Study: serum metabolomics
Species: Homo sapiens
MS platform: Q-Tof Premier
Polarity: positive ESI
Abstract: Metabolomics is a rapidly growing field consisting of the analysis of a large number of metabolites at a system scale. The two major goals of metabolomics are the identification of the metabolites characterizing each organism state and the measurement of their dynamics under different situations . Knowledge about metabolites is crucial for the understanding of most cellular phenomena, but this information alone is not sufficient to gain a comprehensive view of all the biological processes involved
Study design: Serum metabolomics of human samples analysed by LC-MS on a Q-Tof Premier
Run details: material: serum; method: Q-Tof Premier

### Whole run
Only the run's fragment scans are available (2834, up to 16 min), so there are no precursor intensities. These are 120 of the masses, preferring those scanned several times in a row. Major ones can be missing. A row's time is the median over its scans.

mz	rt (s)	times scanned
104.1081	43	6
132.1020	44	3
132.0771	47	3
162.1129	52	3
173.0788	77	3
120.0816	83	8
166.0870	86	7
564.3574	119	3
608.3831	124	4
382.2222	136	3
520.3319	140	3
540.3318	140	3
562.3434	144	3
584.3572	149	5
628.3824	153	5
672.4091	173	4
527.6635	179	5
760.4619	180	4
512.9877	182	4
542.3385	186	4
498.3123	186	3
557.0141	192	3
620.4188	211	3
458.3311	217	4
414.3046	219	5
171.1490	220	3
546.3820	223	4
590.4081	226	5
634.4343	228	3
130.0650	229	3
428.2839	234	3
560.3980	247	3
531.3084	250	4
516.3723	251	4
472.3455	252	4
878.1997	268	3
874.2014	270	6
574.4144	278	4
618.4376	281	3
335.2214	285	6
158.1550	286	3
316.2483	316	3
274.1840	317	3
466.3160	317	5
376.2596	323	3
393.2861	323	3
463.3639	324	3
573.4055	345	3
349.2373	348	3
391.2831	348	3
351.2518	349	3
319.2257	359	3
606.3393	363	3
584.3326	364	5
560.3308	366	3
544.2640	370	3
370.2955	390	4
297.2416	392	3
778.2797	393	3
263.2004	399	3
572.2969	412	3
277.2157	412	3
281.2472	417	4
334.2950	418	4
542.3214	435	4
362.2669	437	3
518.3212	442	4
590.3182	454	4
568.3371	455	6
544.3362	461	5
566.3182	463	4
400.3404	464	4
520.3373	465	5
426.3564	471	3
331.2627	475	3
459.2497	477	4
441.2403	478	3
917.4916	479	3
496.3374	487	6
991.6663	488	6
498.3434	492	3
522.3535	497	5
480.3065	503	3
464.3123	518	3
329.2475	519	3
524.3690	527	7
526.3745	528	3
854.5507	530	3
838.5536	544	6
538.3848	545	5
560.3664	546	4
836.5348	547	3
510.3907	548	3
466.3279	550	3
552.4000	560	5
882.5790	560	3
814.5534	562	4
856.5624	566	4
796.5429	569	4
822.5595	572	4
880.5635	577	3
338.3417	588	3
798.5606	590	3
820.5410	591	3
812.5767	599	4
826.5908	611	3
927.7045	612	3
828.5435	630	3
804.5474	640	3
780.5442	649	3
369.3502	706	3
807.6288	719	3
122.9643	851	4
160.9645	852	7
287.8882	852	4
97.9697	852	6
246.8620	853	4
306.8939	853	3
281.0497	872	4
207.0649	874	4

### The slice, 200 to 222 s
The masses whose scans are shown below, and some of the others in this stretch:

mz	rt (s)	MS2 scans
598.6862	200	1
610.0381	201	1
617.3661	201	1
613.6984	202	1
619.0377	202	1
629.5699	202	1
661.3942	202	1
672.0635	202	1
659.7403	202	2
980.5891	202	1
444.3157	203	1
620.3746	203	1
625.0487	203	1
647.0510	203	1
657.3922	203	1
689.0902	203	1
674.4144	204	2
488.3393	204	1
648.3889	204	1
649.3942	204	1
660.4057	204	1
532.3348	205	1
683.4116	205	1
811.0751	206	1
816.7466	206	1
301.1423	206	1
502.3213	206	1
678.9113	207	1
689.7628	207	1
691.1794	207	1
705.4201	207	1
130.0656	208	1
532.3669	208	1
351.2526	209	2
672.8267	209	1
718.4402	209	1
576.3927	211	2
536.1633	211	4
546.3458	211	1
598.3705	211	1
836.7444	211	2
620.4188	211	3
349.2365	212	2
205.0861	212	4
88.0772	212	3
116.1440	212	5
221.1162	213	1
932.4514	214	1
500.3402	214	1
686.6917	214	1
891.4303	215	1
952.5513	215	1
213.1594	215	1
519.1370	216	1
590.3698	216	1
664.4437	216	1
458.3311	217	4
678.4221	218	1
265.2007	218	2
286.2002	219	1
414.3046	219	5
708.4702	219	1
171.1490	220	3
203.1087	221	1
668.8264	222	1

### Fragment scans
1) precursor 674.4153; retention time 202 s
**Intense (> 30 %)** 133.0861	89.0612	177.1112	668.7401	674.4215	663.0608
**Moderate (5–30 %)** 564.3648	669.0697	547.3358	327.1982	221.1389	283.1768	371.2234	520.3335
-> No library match. No formula scored well. Fragments with one fitting formula: 89.0612 C4H9O2+.

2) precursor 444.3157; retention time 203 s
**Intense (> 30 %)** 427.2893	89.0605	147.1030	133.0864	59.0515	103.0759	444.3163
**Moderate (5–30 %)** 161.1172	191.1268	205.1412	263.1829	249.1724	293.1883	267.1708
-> Fragments: 427.2893 C20H43O9+, 89.0605 C4H9O2+. Ion C20H46NO9+, likely [M+NH4]+ of C20H42O9; structure open. Confidence 0.88. Class: Organooxygen compounds.

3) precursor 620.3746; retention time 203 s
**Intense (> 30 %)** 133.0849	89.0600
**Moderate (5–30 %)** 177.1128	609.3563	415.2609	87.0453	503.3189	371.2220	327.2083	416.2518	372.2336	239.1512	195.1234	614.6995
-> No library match. No formula scored well. Fragments with one fitting formula: 89.0600 C4H9O2+, 87.0453 C4H7O2+.

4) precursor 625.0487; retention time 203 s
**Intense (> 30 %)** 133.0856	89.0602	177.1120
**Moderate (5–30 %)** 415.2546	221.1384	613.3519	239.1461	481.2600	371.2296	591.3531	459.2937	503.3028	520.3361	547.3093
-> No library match. No formula scored well. Fragments with one fitting formula: 89.0602 C4H9O2+.

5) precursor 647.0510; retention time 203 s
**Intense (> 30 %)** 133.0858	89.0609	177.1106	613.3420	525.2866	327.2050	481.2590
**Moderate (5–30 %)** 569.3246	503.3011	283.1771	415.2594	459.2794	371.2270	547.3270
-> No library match. No formula scored well. Fragments with one fitting formula: 89.0609 C4H9O2+.

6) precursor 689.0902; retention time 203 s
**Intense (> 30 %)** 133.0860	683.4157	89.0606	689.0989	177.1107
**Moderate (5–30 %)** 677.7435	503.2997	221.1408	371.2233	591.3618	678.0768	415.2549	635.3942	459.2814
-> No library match. No formula scored well. Fragments with one fitting formula: 89.0606 C4H9O2+.

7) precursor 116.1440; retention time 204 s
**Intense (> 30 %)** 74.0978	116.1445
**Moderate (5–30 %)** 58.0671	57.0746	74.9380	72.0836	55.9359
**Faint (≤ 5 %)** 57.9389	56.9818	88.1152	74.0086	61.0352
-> Ion C7H18N+, likely [M+H]+ of C7H17N; structure open. Confidence 0.70. Class: Organonitrogen compounds.
Ranked candidates: CCCN(CC)CC as [M+H]+, p=19%; ethyl-dimethyl-propylazanium, CCC[N+](C)(C)CC as [M]+, p=4%; methanidyl(dipropyl)azanium, [CH2-][NH+](CCC)CCC as [M+H]+, p=4%; other, p=73%

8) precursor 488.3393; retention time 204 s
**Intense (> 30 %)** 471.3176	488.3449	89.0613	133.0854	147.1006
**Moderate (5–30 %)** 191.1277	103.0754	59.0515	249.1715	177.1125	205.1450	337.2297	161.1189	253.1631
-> Fragment formulas: 471.3176 C22H47O10+, 249.1715 C12H25O5+, 191.1277 C9H19O4+, 133.0854 C6H13O3+, 103.0754 C5H11O2+, 89.0613 C4H9O2+. Ion C22H50NO10+, likely [M+NH4]+ of C22H46O10; structure open. Confidence 0.85. Class: Organooxygen compounds.
Ranked candidates for C22H46O10 [M+NH4]+: CCCOCCOCCOCCOCCOCCOCCOCCOCCOCCOC, p=30%; COCCOCCOCCOCCOCCOCCOCCOCCOCCOC(C)C, p=5%; other, p=65%

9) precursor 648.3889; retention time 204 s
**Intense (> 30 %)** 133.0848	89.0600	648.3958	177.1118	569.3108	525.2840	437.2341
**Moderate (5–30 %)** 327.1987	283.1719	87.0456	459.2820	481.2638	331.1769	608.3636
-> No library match. No formula scored well. Fragments with one fitting formula: 89.0600 C4H9O2+, 87.0456 C4H7O2+.

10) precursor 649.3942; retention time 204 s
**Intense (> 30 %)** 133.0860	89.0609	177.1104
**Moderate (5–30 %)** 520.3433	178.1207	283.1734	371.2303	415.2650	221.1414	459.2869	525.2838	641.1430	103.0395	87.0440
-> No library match. No formula scored well. Fragments with one fitting formula: 103.0395 C4H7O3+, 89.0609 C4H9O2+, 87.0440 C4H7O2+.

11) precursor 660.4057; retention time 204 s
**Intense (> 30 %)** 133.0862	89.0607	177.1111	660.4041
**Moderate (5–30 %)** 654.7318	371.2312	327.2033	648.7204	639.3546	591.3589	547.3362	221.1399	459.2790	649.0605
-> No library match. No formula scored well. Fragments with one fitting formula: 89.0607 C4H9O2+.

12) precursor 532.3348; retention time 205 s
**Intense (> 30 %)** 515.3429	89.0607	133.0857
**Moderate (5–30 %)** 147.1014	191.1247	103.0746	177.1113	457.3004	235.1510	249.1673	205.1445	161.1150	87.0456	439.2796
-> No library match. No formula scored well. Fragments with one fitting formula: 89.0607 C4H9O2+, 87.0456 C4H7O2+.

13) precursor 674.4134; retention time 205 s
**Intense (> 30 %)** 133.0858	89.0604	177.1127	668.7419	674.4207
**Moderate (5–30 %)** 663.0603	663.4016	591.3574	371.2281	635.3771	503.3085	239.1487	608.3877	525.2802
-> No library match. No formula scored well. Fragments with one fitting formula: 89.0604 C4H9O2+.

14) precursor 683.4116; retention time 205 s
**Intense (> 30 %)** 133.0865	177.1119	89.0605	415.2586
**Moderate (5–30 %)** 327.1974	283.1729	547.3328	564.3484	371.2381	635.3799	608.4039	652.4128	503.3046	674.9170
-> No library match. No formula scored well. Fragments with one fitting formula: 89.0605 C4H9O2+.

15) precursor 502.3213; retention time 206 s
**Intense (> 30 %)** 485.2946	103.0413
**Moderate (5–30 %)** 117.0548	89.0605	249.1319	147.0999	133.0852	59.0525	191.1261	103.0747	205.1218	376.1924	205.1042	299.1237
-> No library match. No formula scored well. Fragments with one fitting formula: 117.0548 C5H9O3+, 89.0605 C4H9O2+.

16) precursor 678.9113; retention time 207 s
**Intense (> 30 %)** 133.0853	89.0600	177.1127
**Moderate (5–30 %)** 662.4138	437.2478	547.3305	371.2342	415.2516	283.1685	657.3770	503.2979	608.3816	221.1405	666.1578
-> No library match. No formula scored well. Fragments with one fitting formula: 89.0600 C4H9O2+.

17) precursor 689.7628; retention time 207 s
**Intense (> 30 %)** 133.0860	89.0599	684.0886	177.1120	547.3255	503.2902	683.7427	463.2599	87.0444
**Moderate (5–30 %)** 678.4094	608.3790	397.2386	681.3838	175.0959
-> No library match. No formula scored well. Fragments with one fitting formula: 89.0599 C4H9O2+, 87.0444 C4H7O2+.

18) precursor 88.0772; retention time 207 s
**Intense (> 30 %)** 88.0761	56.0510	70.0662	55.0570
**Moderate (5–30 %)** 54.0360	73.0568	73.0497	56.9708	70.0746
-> Fragment formulas: 70.0662 C4H8N+, 56.0510 C3H6N+. Ion C4H10NO+, likely [M+H]+ of C4H9NO; structure open. Confidence 0.83.
Ranked candidates for C4H9NO [M+H]+: Isobutyramide, CC(C)C(N)=O, p=10%; 2-(1-Aziridinyl)ethanol, OCCN1CC1, p=10%; 1-methoxypropan-2-imine, COCC(C)=N, p=8%; 1-hydroxy-2,2-dimethylaziridine, CC1(C)CN1O, p=7%; 1-hydroxy-2,3-dimethylaziridine, CC1C(C)N1O, p=5%; other, p=60%

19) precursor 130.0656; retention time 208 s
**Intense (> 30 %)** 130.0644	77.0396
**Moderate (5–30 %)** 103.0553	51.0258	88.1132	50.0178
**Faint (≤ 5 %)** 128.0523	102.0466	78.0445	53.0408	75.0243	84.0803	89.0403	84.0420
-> Assigned product ions: 103.0553 C8H7+, 77.0396 C6H5+. Quinoline, C9H7N, [M+H]+, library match (level 2). SMILES c1ccc2ncccc2c1. Compound class: Organoheterocyclic compounds / Quinolines and derivatives.

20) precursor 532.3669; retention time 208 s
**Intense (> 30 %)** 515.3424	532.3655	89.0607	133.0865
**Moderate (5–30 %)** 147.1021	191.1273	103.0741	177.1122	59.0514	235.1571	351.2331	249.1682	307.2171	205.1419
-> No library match. No formula scored well. Neutral losses: NH3 to 515.3424. Fragments with one fitting formula: 89.0607 C4H9O2+.

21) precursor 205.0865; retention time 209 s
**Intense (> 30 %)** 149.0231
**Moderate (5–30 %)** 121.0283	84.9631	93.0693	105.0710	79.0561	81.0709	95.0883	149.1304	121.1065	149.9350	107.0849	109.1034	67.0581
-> Ion formula probably C12H13O3+. Confidence 0.84.

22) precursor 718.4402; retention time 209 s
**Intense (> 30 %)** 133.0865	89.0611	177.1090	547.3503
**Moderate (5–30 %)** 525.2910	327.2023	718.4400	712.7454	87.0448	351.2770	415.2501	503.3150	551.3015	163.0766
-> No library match. No formula scored well. Fragments with one fitting formula: 89.0611 C4H9O2+, 87.0448 C4H7O2+.

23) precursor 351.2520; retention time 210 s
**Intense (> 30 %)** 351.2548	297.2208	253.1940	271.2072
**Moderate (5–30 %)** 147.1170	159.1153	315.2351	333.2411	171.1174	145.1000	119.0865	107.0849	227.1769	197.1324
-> Ion C21H35O4+, likely [M+H]+ of C21H34O4; structure open. Confidence 0.88. Class: Steroids and steroid derivatives. This scan alone may not settle the call.
Ranked candidates for C21H34O4 [M+H]+: 3alpha,20alpha,21-Trihydroxy-5beta-pregnane-11-one, CC12CC(=O)C3C(CCC4CC(O)CCC43C)C1CCC2C(O)CO, p=27%; Pregnanetriolone, CC(O)C1(O)CCC2C3CCC4CC(O)CCC4(C)C3C(=O)CC21C, p=6%; other, p=67%

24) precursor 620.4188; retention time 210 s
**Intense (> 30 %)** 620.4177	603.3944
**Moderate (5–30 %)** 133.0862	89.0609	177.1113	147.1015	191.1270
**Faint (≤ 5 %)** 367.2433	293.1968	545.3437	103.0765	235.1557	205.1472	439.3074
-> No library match. No formula scored well. Neutral losses: NH3 to 603.3944. Fragments with one fitting formula: 89.0609 C4H9O2+.

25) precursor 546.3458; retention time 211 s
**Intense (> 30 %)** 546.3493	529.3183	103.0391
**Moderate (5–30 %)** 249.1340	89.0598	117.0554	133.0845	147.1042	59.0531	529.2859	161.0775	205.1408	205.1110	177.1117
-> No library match. No formula scored well. Fragments with one fitting formula: 117.0554 C5H9O3+, 103.0391 C4H7O3+, 89.0598 C4H9O2+.

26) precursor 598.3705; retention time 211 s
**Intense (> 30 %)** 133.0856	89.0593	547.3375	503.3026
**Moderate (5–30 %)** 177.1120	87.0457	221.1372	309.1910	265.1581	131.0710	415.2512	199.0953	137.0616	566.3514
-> Ion formula probably C26H57NNaO12+. Another ion of the same compound would help confirm this. Confidence 0.83.

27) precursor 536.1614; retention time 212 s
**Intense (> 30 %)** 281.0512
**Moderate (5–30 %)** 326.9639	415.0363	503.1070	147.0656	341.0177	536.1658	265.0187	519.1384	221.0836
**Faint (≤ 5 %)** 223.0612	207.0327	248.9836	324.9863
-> Reads as siloxane background ion. Confidence 0.95.

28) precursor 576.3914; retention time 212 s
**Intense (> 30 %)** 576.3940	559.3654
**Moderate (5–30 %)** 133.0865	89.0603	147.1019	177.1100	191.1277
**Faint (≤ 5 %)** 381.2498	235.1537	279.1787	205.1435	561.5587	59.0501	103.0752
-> Peaks explained: 191.1277 C9H19O4+, 147.1019 C7H15O3+, 133.0865 C6H13O3+, 89.0603 C4H9O2+. Ion C26H58NO12+, likely [M+NH4]+ of C26H54O12; structure open.

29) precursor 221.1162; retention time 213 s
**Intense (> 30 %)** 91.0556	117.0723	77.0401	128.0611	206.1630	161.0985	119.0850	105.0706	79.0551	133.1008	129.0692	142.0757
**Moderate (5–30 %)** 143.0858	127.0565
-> Peaks explained: 91.0556 C7H7+, 77.0401 C6H5+. Ion formula C13H17O3+; adduct and structure open.

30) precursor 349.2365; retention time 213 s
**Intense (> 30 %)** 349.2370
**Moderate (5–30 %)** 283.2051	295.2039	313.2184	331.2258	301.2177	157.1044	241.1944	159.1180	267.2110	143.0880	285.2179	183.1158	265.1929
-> Assigned ions: 331.2258 C21H31O3+, 313.2184 C21H29O2+, 283.2051 C20H27O+. [M+H]+ of C21H32O4, probably Alfadolone, CC12CC(=O)C3C(CCC4CC(O)CCC43C)C1CCC2C(=O)CO. Confidence 0.81.
Ranked candidates for C21H32O4 [M+H]+: Alfadolone, CC12CC(=O)C3C(CCC4CC(O)CCC43C)C1CCC2C(=O)CO, p=81%; other, p=19%

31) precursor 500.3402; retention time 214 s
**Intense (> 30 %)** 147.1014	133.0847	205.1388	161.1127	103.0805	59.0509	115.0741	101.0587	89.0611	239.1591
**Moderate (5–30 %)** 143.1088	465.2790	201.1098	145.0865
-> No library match. No formula scored well. Fragments with one fitting formula: 89.0611 C4H9O2+.

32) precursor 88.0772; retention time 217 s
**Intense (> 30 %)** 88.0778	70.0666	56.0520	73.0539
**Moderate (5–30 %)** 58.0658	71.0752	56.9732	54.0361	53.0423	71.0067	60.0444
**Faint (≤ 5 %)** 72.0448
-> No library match. No formula scored well. Neutral losses: H2O to 70.0666, CH4O to 56.0520. Fragments with one fitting formula: 70.0666 C4H8N+, 60.0444 C2H6NO+, 58.0658 C3H8N+.

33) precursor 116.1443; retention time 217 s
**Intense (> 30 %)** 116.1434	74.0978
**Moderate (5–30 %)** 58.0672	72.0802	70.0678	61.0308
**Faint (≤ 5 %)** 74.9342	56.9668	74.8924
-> Assigned ions: 74.0978 C4H12N+, 72.0802 C4H10N+. Ion C7H18N+, likely [M+H]+ of C7H17N; structure open. Confidence 0.71. Class: Organonitrogen compounds.
Ranked candidates: CCCN(CC)CC as [M+H]+, p=19%; ethyl-dimethyl-propylazanium, CCC[N+](C)(C)CC as [M]+, p=4%; methanidyl(dipropyl)azanium, [CH2-][NH+](CCC)CCC as [M+H]+, p=4%; other, p=73%

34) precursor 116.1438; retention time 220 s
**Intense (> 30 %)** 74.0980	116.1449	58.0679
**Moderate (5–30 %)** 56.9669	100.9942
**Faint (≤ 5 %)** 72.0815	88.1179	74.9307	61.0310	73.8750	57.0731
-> Fragments: 74.0980 C4H12N+, 72.0815 C4H10N+. Ion C7H18N+, likely [M+H]+ of C7H17N; structure open. Confidence 0.71. Class: Organonitrogen compounds.
Ranked candidates: CCCN(CC)CC as [M+H]+, p=19%; ethyl-dimethyl-propylazanium, CCC[N+](C)(C)CC as [M]+, p=4%; methanidyl(dipropyl)azanium, [CH2-][NH+](CCC)CCC as [M+H]+, p=4%; other, p=73%

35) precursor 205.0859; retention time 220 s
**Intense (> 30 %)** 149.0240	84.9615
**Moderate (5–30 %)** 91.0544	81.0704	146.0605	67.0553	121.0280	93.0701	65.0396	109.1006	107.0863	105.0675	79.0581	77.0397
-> Ion formula probably C12H13O3+. Confidence 0.78.

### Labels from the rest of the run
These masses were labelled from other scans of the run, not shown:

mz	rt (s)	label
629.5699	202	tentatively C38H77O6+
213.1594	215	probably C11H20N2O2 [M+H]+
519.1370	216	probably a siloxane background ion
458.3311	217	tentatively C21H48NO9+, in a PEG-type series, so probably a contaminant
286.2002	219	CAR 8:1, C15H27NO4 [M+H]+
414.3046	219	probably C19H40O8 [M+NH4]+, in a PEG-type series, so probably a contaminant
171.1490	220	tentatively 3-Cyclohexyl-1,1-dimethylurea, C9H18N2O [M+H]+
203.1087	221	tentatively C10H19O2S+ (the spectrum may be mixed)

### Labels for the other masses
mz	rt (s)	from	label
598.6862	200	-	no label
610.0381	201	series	probably a PEG-type polymer or detergent, in a series with steps of C2H4O
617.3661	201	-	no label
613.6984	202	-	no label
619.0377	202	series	probably a PEG-type polymer or detergent, in a series with steps of C2H4O
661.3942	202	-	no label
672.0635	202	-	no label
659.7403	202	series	probably a PEG-type polymer or detergent, in a series with steps of C2H4O
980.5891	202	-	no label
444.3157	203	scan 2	probably C20H42O9 [M+NH4]+, in a PEG-type series, so probably a contaminant
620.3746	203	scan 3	no label
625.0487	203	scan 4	no label
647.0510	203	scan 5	no label
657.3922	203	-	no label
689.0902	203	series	probably a PEG-type polymer or detergent, in a series with steps of C2H4O
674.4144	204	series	probably a PEG-type polymer or detergent, in a series with steps of C2H4O
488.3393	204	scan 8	probably C22H46O10 [M+NH4]+, in a PEG-type series, so probably a contaminant
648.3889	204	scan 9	no label
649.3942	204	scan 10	no label
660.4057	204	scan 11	no label
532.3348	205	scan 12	no label
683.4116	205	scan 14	no label
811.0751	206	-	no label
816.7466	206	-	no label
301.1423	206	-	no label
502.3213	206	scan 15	no label
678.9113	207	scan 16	no label
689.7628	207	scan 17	no label
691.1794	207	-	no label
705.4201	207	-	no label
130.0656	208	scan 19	putatively Quinoline, C9H7N [M+H]+
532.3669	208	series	probably a PEG-type polymer or detergent, in a series with steps of C2H4O
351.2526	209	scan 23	probably C21H34O4 [M+H]+
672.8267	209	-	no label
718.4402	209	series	probably a PEG-type polymer or detergent, in a series with steps of C2H4O
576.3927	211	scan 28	probably C26H54O12 [M+NH4]+, in a PEG-type series, so probably a contaminant
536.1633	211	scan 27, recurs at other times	probably a siloxane background ion (perhaps background, or a peak's tail)
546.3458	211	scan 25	no label
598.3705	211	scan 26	tentatively C26H57NNaO12+
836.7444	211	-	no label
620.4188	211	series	probably a PEG-type polymer or detergent, in a series with steps of C2H4O
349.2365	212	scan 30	likely Alfadolone, C21H32O4 [M+H]+
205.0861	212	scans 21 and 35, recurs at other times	tentatively C12H13O3+ (perhaps background, or a peak's tail)
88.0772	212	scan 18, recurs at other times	probably C4H9NO [M+H]+ (perhaps background, or a peak's tail)
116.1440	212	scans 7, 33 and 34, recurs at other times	probably C7H17N [M+H]+ (perhaps background, or a peak's tail)
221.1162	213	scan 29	probably C13H17O3+
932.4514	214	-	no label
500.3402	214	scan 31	no label
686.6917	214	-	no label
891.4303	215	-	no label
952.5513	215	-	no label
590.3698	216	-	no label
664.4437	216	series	probably a PEG-type polymer or detergent, in a series with steps of C2H4O
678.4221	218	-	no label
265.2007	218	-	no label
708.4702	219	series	probably a PEG-type polymer or detergent, in a series with steps of C2H4O
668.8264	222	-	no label